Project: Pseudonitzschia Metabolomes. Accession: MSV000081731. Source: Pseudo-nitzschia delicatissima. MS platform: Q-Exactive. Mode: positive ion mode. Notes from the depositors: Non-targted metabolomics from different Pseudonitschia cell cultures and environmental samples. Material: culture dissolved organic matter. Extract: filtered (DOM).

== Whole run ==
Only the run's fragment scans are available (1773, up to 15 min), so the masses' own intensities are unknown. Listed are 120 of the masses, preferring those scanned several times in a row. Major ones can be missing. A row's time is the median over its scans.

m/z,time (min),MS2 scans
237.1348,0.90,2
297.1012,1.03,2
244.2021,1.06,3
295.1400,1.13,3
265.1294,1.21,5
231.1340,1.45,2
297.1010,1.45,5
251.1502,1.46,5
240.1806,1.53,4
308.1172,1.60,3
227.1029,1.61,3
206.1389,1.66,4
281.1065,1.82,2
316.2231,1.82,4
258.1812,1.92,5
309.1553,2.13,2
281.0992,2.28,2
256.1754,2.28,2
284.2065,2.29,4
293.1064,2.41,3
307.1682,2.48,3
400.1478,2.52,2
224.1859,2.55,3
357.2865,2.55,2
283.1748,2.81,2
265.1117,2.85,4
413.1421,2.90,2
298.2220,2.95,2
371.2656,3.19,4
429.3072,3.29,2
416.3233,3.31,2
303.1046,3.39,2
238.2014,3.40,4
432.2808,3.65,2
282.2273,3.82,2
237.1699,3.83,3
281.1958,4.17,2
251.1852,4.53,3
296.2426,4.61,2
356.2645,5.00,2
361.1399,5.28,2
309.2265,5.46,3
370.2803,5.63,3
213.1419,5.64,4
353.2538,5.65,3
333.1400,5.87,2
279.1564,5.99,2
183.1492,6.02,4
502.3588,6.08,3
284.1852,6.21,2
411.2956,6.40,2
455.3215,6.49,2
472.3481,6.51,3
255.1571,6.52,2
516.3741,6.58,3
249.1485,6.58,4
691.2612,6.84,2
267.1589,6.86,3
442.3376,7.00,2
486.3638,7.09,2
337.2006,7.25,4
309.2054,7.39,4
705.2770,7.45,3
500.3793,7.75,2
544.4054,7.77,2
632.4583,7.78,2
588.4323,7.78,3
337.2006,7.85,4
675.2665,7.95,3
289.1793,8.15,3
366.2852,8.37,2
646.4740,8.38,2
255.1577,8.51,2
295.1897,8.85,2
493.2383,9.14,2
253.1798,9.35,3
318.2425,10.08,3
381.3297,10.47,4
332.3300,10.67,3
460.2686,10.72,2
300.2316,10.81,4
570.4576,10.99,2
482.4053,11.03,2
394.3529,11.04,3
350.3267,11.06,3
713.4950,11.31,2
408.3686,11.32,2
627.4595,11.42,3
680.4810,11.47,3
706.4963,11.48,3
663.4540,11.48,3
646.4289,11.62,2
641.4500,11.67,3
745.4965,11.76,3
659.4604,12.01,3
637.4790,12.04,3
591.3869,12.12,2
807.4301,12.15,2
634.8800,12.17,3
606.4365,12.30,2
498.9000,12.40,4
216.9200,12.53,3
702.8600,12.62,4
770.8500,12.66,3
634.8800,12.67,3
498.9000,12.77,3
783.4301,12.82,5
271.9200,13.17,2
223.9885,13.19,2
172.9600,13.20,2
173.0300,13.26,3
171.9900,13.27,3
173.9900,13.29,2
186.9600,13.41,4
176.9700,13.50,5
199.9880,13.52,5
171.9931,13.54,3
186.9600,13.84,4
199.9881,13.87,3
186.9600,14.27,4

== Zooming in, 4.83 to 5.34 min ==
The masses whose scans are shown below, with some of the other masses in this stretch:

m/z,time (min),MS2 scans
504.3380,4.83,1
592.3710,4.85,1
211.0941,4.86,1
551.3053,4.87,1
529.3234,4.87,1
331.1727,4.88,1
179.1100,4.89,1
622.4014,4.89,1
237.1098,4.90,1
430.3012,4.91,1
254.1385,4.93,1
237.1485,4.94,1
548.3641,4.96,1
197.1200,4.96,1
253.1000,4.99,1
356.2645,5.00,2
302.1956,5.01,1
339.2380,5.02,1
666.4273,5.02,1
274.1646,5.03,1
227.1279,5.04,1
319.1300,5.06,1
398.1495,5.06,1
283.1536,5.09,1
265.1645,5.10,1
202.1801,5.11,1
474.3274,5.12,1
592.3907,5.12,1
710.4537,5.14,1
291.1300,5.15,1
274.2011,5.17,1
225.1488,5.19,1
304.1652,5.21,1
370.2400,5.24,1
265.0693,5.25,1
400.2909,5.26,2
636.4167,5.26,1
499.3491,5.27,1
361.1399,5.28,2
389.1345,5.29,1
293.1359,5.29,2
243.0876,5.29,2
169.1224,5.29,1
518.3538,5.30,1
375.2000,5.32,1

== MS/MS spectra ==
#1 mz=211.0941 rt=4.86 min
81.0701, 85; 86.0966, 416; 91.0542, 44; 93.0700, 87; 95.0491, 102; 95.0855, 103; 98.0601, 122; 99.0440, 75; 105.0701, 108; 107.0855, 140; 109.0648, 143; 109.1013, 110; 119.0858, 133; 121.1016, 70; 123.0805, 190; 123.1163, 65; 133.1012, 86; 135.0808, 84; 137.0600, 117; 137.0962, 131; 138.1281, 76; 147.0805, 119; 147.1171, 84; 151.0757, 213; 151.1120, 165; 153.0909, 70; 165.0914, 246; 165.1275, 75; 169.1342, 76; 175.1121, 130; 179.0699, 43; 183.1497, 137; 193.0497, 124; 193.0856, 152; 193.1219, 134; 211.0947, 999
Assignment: Small ions: 137.0600 C8H9O2+, 123.1163 C9H15+, 109.1013 C8H13+, 99.0440 C5H7O2+, 95.0855 C7H11+, 81.0701 C6H9+.

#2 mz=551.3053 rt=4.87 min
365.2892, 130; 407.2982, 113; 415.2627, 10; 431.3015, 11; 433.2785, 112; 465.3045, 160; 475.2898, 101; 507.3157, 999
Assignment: Likely formula C25H44N4O8 ([M+Na]+, ion C25H44N4NaO8+). Another ion of the same compound would help confirm this.
Annotated peaks: 507.3157: C24H44N4NaO6+; 475.2898: C23H40N4NaO5+; 465.3045: C22H42N4NaO5+; 407.2982: C20H40N4NaO3+

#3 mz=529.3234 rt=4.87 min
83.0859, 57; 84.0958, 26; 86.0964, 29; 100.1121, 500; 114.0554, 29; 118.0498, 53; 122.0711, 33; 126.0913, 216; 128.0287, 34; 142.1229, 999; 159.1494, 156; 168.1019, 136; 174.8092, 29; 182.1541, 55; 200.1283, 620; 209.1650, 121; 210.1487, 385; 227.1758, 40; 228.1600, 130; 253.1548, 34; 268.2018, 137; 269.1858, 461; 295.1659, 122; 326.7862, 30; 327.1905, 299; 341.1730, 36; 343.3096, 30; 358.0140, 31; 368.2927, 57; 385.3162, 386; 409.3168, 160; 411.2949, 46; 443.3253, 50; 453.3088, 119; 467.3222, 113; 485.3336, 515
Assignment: Comes out with scan 2, and together they fit one molecule, C25H44N4O8, as [M+Na]+ there and [M+H]+ here. So this ion is probably C25H45N4O8+.
Annotated peaks: 485.3336: C24H45N4O6+; 467.3222: C24H43N4O5+; 385.3162: C20H41N4O3+; 327.1905: C16H27N2O5+; 295.1659: C15H23N2O4+; 269.1858: C14H25N2O3+; 268.2018: C14H26N3O2+; 228.1600: C12H22NO3+; 227.1758: C12H23N2O2+; 210.1487: C12H20NO2+; 209.1650: C12H21N2O+; 200.1283: C10H18NO3+; 182.1541: C11H20NO+; 168.1019: C9H14NO2+; 159.1494: C8H19N2O+; 142.1229: C8H16NO+; 126.0913: C7H12NO+; 118.0498: C4H8NO3+; 100.1121: C6H14N+; 83.0859: C6H11+

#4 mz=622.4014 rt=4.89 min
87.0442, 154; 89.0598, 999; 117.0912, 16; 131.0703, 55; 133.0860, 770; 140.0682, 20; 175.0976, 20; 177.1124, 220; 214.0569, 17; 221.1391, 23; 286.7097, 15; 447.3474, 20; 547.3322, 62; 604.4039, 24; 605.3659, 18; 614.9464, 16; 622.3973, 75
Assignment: Likely formula C27H56O14 ([M+NH4]+, ion C27H60NO14+). Likely class: Organooxygen compounds.
Annotated peaks: 622.3973: C27H60NO14+ precursor; 547.3322: C24H51O13+; 177.1124: C8H17O4+; 133.0860: C6H13O3+; 131.0703: C6H11O3+; 89.0598: C4H9O2+; 87.0442: C4H7O2+

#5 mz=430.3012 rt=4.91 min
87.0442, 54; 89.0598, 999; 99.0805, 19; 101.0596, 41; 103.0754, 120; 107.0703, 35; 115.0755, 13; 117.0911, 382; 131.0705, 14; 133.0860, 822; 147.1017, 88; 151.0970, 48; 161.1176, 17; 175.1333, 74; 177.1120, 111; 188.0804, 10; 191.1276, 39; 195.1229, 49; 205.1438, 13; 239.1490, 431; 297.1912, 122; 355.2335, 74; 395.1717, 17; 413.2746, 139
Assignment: Likely formula C19H40O9 ([M+NH4]+, ion C19H44NO9+).
Annotated peaks: 413.2746: C19H41O9+; 355.2335: C16H35O8+; 297.1912: C13H29O7+; 239.1490: C10H23O6+; 195.1229: C8H19O5+; 177.1120: C8H17O4+; 175.1333: C9H19O3+; 151.0970: C6H15O4+; 147.1017: C7H15O3+; 133.0860: C6H13O3+; 117.0911: C6H13O2+; 103.0754: C5H11O2+; 101.0596: C5H9O2+; 89.0598: C4H9O2+; 87.0442: C4H7O2+

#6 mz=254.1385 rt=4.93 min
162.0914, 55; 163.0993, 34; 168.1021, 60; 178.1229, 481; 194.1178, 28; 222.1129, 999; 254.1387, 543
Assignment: Composition C13H20NO4+; not identified further.
Annotated peaks: 254.1387: C13H20NO4+ precursor; 222.1129: C12H16NO3+; 178.1229: C11H16NO+; 168.1021: C9H14NO2+; 162.0914: C10H12NO+

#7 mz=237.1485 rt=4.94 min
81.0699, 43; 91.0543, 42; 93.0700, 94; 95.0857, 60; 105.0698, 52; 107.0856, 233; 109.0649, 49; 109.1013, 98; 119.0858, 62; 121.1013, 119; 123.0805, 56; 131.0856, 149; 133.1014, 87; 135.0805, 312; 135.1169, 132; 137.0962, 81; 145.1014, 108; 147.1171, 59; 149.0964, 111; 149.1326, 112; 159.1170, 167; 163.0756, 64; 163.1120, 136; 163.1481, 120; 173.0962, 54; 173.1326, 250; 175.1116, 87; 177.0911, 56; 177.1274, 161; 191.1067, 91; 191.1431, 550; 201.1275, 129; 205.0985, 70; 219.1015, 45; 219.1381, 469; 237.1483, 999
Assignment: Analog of Damsin (C=C1C(=O)OC2C1CCC(C)C1CCC(=O)C12C); mass difference -12.0000, -C. 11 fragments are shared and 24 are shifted. That gives C14H20O3 ([M+H]+). The link is tentative.
Annotated peaks: 237.1483: C14H21O3+ precursor; 219.1381: C14H19O2+; 201.1275: C14H17O+; 191.1431: C13H19O+; 191.1067: C12H15O2+; 177.1274: C12H17O+; 177.0911: C11H13O2+; 175.1116: C12H15O+; 173.1326: C13H17+; 173.0962: C12H13O+; 163.1481: C12H19+; 163.1120: C11H15O+; 163.0756: C10H11O2+; 159.1170: C12H15+; 149.1326: C11H17+; 149.0964: C10H13O+; 147.1171: C11H15+; 145.1014: C11H13+; 137.0962: C9H13O+; 135.1169: C10H15+; 135.0805: C9H11O+; 133.1014: C10H13+; 131.0856: C10H11+; 123.0805: C8H11O+; 121.1013: C9H13+; 119.0858: C9H11+; 109.1013: C8H13+; 109.0649: C7H9O+; 107.0856: C8H11+; 105.0698: C8H9+; 95.0857: C7H11+; 93.0700: C7H9+; 91.0543: C7H7+; 81.0699: C6H9+

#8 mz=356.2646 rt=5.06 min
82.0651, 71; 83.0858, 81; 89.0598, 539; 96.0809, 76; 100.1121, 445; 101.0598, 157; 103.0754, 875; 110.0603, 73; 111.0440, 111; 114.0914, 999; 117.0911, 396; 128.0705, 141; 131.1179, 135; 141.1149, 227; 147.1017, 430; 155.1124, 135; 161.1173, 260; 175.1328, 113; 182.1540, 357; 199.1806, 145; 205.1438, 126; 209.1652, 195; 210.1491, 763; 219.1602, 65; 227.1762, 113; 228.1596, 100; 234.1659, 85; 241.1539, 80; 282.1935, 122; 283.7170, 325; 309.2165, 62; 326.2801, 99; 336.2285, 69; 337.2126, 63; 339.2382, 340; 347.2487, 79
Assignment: Composition C16H38NO7+; not identified further. Likely class: Organooxygen compounds. A better scan would help confirm this.
Annotated peaks: 339.2382: C16H35O7+; 182.1540: C11H20NO+; 175.1328: C9H19O3+; 161.1173: C8H17O3+; 147.1017: C7H15O3+; 117.0911: C6H13O2+; 111.0440: C6H7O2+; 103.0754: C5H11O2+; 101.0598: C5H9O2+; 89.0598: C4H9O2+; 83.0858: C6H11+

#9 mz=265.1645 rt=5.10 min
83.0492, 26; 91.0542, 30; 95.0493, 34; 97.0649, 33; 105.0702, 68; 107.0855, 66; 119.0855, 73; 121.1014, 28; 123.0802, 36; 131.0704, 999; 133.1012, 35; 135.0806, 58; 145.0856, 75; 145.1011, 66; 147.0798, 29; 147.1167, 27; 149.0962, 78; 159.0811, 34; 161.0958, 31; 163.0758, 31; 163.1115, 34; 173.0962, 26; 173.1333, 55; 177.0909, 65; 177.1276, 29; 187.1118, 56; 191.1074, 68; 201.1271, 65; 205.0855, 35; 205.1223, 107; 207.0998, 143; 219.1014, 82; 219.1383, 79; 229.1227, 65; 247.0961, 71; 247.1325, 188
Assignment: Likely formula C12H24O6 ([M+H]+, ion C12H25O6+).
Candidates for C12H24O6 [M+H]+, with the chance of each: 2-[2-(2-hydroxypropoxy)propoxy]propyl 2-hydroxypropanoate, CC(O)COC(C)COC(C)COC(=O)C(C)O (0.10); CC(O)COC(C)COC(C)COC(C)C(=O)O (in silico) (0.05); other (0.85)
Annotated peaks: 177.0909: C11H13O2+; 149.0962: C10H13O+; 145.1011: C11H13+; 145.0856: C7H13O3+; 135.0806: C9H11O+; 131.0704: C6H11O3+; 119.0855: C9H11+; 107.0855: C8H11+; 105.0702: C8H9+

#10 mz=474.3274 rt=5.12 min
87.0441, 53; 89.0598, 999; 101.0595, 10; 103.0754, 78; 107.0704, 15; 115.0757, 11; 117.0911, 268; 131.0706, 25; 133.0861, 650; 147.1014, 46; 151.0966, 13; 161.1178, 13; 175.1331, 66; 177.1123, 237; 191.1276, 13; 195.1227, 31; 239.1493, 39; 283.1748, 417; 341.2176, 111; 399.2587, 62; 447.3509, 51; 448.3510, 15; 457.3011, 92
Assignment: Likely formula C21H44O10 ([M+NH4]+, ion C21H48NO10+). Likely class: Organooxygen compounds.
Candidates for C21H44O10 [M+NH4]+, with the chance of each: CC(CO)OCC(C)OCC(C)OCCOCCOCCOCCOCCOCCO (in silico) (0.15); CC(O)COC(C)COC(C)COCCOCCOCCOCCOCCOCCO (in silico) (0.04); other (0.81)
Annotated peaks: 457.3011: C21H45O10+; 399.2587: C18H39O9+; 341.2176: C15H33O8+; 283.1748: C12H27O7+; 177.1123: C8H17O4+; 175.1331: C9H19O3+; 147.1014: C7H15O3+; 133.0861: C6H13O3+; 117.0911: C6H13O2+; 103.0754: C5H11O2+; 89.0598: C4H9O2+; 87.0441: C4H7O2+

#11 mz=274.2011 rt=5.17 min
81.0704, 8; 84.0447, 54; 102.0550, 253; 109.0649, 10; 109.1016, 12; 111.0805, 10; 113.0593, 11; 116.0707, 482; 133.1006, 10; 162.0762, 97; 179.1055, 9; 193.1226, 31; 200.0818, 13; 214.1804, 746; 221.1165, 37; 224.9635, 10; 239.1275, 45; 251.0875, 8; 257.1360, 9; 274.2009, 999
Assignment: Likely formula C14H27NO4 ([M+H]+, ion C14H28NO4+). Likely class: Carboxylic acids and derivatives.
Candidates for C14H27NO4 [M+H]+, with the chance of each: 3-[2-carboxyethyl(octyl)amino]propanoic acid, CCCCCCCCN(CCC(=O)O)CCC(=O)O (0.36); 3-[2-carboxyethyl(2-ethylhexyl)amino]propanoic acid, CCCCC(CC)CN(CCC(=O)O)CCC(=O)O (0.18); other (0.46)
Annotated peaks: 274.2009: C14H28NO4+ precursor; 214.1804: C12H24NO2+; 193.1226: C12H17O2+; 162.0762: C6H12NO4+; 116.0707: C5H10NO2+; 102.0550: C4H8NO2+; 84.0447: C4H6NO+

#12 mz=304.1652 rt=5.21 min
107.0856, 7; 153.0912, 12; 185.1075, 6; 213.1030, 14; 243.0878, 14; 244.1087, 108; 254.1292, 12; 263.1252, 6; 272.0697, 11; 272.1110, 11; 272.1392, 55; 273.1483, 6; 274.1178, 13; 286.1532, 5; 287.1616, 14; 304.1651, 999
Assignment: Formula C16H21N3O3 ([M+H]+), rings plus double bonds: 8. No structure assigned.
Annotated peaks: 304.1651: C16H22N3O3+ precursor; 274.1178: C14H16N3O3+; 272.1392: C15H18N3O2+; 254.1292: C15H16N3O+; 244.1087: C13H14N3O2+; 213.1030: C13H13N2O+; 185.1075: C12H13N2+; 153.0912: C9H13O2+; 107.0856: C8H11+

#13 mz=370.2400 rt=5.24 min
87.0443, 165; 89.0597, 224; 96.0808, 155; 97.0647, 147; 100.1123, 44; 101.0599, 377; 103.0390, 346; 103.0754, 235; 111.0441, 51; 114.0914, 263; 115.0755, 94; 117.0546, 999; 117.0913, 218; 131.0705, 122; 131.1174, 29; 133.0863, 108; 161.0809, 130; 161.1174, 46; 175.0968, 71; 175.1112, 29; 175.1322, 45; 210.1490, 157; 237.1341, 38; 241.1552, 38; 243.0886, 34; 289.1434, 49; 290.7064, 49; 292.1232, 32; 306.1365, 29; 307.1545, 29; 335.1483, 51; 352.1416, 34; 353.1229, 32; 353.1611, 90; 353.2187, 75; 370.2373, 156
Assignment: Small ions: 133.0863 C6H13O3+, 131.0705 C6H11O3+, 117.0913 C6H13O2+, 117.0546 C5H9O3+, 115.0755 C6H11O2+, 114.0914 C6H12NO+, 111.0441 C6H7O2+, 103.0754 C5H11O2+, 103.0390 C4H7O3+, 101.0599 C5H9O2+, 97.0647 C6H9O+, 96.0808 C6H10N+, 89.0597 C4H9O2+, 87.0443 C4H7O2+. Possible markers: 89.0597 (polyethylene glycol unit).

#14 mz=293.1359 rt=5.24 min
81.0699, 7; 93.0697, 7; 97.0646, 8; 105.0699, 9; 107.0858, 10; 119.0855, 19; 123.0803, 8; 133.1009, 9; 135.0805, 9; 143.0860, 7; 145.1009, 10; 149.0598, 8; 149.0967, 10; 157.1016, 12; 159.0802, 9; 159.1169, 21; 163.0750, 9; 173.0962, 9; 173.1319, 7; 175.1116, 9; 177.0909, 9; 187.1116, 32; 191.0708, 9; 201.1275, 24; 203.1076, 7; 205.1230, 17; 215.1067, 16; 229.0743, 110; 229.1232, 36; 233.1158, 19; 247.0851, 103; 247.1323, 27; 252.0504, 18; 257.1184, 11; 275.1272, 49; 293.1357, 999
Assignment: Composition C14H22NaO5+; not identified further. Another ion of the same compound would help confirm this.

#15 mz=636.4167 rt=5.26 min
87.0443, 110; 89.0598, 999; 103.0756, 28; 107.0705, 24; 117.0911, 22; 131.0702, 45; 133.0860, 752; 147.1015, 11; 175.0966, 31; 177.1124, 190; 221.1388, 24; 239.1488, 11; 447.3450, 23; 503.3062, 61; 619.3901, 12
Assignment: Likely formula C28H58O14 ([M+NH4]+, ion C28H62NO14+). Likely class: Organooxygen compounds.
Candidates for C28H58O14 [M+NH4]+, with the chance of each: CCOCCOCCOCCOCCOCCOCCOCCOCCOCCOCCOCCOCCOCCO (0.19); OCCOCCOCCOCCOCCOCCOCCCCOCCOCCOCCOCCOCCOCCO (in silico) (0.13); other (0.68)
Annotated peaks: 503.3062: C22H47O12+; 177.1124: C8H17O4+; 133.0860: C6H13O3+; 131.0702: C6H11O3+; 89.0598: C4H9O2+; 87.0443: C4H7O2+

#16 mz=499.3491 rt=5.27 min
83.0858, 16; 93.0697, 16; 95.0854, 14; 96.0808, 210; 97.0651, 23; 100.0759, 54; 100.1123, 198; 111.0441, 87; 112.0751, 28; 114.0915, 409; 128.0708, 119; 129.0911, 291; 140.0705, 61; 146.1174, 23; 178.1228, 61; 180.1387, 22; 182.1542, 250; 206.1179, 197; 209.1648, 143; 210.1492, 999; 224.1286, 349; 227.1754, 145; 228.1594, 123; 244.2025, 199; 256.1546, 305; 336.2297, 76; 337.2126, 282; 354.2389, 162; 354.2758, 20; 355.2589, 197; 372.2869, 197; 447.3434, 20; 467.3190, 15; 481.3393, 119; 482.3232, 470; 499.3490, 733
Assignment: Likely formula C25H46N4O6 ([M+H]+, ion C25H47N4O6+). Likely class: Fatty Acyls.
Annotated peaks: 499.3490: C25H47N4O6+ precursor; 482.3232: C25H44N3O6+; 481.3393: C25H45N4O5+; 372.2869: C19H38N3O4+; 355.2589: C19H35N2O4+; 354.2389: C18H32N3O4+; 337.2126: C18H29N2O4+; 256.1546: C13H22NO4+; 244.2025: C12H26N3O2+; 228.1594: C12H22NO3+; 227.1754: C12H23N2O2+; 224.1286: C12H18NO3+; 210.1492: C12H20NO2+; 209.1648: C12H21N2O+; 206.1179: C12H16NO2+; 182.1542: C11H20NO+; 178.1228: C11H16NO+; 140.0705: C7H10NO2+; 129.0911: C7H13O2+; 128.0708: C6H10NO2+; 114.0915: C6H12NO+; 111.0441: C6H7O2+; 100.1123: C6H14N+; 100.0759: C5H10NO+; 96.0808: C6H10N+

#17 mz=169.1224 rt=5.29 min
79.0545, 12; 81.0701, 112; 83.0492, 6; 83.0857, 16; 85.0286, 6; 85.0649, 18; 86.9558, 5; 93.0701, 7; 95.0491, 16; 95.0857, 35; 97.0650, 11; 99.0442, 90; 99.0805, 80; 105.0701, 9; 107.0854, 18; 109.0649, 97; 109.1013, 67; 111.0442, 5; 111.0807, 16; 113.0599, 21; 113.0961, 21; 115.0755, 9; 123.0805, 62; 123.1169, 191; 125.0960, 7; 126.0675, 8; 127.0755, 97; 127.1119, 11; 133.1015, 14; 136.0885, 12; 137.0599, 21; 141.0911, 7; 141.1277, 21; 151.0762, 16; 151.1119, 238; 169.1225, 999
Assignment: Composition C10H17O2+; not identified further.
Annotated peaks: 169.1225: C10H17O2+ precursor; 151.1119: C10H15O+; 141.1277: C9H17O+; 133.1015: C10H13+; 127.1119: C8H15O+; 127.0755: C7H11O2+; 123.1169: C9H15+; 123.0805: C8H11O+; 113.0961: C7H13O+; 113.0599: C6H9O2+; 111.0807: C7H11O+; 109.1013: C8H13+; 109.0649: C7H9O+; 107.0854: C8H11+; 99.0805: C6H11O+; 99.0442: C5H7O2+; 97.0650: C6H9O+; 95.0857: C7H11+; 95.0491: C6H7O+; 85.0649: C5H9O+; 83.0857: C6H11+; 81.0701: C6H9+; 79.0545: C6H7+

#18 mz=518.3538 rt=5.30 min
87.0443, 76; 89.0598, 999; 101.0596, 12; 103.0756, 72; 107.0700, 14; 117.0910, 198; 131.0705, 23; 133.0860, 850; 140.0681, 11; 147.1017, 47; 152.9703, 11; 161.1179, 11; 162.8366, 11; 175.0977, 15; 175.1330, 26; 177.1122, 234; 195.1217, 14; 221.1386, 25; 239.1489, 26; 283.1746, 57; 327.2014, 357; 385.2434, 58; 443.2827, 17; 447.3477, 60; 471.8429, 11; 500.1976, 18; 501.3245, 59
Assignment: Likely formula C23H48O11 ([M+NH4]+, ion C23H52NO11+). Likely class: Organooxygen compounds.
Candidates for C23H48O11 [M+NH4]+, with the chance of each: CC(CO)OCC(C)OCC(C)OCCOCCOCCOCCOCCOCCOCCO (in silico) (0.16); other (0.84)
Annotated peaks: 385.2434: C17H37O9+; 327.2014: C14H31O8+; 283.1746: C12H27O7+; 177.1122: C8H17O4+; 147.1017: C7H15O3+; 133.0860: C6H13O3+; 117.0910: C6H13O2+; 103.0756: C5H11O2+; 89.0598: C4H9O2+; 87.0443: C4H7O2+

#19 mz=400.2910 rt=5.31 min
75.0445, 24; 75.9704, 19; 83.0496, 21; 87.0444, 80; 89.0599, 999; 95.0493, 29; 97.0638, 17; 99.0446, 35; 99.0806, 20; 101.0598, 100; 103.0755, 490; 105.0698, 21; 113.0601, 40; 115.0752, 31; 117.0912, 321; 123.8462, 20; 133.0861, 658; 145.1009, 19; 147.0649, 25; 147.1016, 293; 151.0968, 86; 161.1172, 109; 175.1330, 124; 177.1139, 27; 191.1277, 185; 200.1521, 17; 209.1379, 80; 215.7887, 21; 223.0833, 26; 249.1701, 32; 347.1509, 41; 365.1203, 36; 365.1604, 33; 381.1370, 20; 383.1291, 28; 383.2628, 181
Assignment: Likely formula C18H38O8 ([M+NH4]+, ion C18H42NO8+). Likely class: Organooxygen compounds.
Annotated peaks: 383.2628: C18H39O8+; 209.1379: C9H21O5+; 191.1277: C9H19O4+; 175.1330: C9H19O3+; 161.1172: C8H17O3+; 151.0968: C6H15O4+; 147.1016: C7H15O3+; 133.0861: C6H13O3+; 117.0912: C6H13O2+; 113.0601: C6H9O2+; 103.0755: C5H11O2+; 101.0598: C5H9O2+; 89.0599: C4H9O2+; 87.0444: C4H7O2+

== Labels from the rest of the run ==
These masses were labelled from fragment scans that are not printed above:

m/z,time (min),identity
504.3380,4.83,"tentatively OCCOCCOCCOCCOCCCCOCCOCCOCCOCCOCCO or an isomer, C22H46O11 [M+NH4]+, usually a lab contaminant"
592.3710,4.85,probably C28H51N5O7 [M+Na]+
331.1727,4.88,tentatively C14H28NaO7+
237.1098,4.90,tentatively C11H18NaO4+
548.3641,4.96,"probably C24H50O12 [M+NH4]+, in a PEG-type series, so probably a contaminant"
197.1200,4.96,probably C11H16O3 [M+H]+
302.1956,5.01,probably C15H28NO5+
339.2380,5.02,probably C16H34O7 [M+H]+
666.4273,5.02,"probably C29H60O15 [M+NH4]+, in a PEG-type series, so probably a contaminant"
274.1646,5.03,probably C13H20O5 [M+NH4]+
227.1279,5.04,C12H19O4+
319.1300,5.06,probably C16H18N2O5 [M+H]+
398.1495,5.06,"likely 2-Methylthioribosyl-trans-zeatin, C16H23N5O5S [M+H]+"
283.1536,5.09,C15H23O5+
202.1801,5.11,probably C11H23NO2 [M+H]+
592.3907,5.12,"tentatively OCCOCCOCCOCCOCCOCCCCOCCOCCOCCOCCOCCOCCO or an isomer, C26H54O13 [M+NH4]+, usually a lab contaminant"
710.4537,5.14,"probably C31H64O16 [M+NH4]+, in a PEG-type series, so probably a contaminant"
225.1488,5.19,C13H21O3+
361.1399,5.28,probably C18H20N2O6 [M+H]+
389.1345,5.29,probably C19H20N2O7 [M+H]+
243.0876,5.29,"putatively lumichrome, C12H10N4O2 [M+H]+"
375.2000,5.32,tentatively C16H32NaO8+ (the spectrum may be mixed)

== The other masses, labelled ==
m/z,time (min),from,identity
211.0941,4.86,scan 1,unassigned
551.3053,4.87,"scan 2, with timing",probably [M+Na]+ of the molecule that gives 529.3234 (C25H44N4O8)
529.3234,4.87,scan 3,probably C25H44N4O8 [M+H]+
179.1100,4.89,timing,probably [M+H-H2O]+ of the molecule that gives 197.1200 (C11H16O3)
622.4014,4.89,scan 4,"probably C27H56O14 [M+NH4]+, in a PEG-type series, so probably a contaminant"
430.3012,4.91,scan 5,"probably C19H40O9 [M+NH4]+, in a PEG-type series, so probably a contaminant"
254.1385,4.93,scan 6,C13H20NO4+
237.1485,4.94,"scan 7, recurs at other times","probably C14H20O3 [M+H]+ (perhaps background, or a peak's tail)"
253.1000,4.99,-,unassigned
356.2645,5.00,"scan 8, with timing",probably [M+NH4]+ of the molecule that gives 339.2380 (C16H34O7)
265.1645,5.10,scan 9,probably C12H24O6 [M+H]+
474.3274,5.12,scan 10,"probably C21H44O10 [M+NH4]+, in a PEG-type series, so probably a contaminant"
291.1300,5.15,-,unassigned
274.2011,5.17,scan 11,probably C14H27NO4 [M+H]+
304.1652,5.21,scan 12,probably C16H21N3O3 [M+H]+
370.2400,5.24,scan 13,unassigned
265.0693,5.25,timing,probably [M+Na]+ of the molecule that gives 243.0876 (putatively lumichrome)
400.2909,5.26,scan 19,"probably C18H38O8 [M+NH4]+, in a PEG-type series, so probably a contaminant"
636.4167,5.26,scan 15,"probably C28H58O14 [M+NH4]+, in a PEG-type series, so probably a contaminant"
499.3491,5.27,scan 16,probably C25H46N4O6 [M+H]+
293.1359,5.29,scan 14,probably C14H22NaO5+
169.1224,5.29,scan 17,C10H17O2+
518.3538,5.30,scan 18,"probably C23H48O11 [M+NH4]+, in a PEG-type series, so probably a contaminant"

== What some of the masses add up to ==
- At 4.87 min, 2 masses probably come from one molecule, C25H44N4O8: 529.3234 [M+H]+ and 551.3053 [M+Na]+.
- At 4.96 min, 2 masses probably come from one molecule, C11H16O3: 197.1200 [M+H]+ and 179.1100 [M+H-H2O]+.
- At 5.02 min, 2 masses probably come from one molecule, C16H34O7: 339.2380 [M+H]+ and 356.2645 [M+NH4]+.
- At 5.29 min, 2 masses probably come from one molecule, putatively lumichrome (C12H10N4O2): 243.0876 [M+H]+ and 265.0693 [M+Na]+.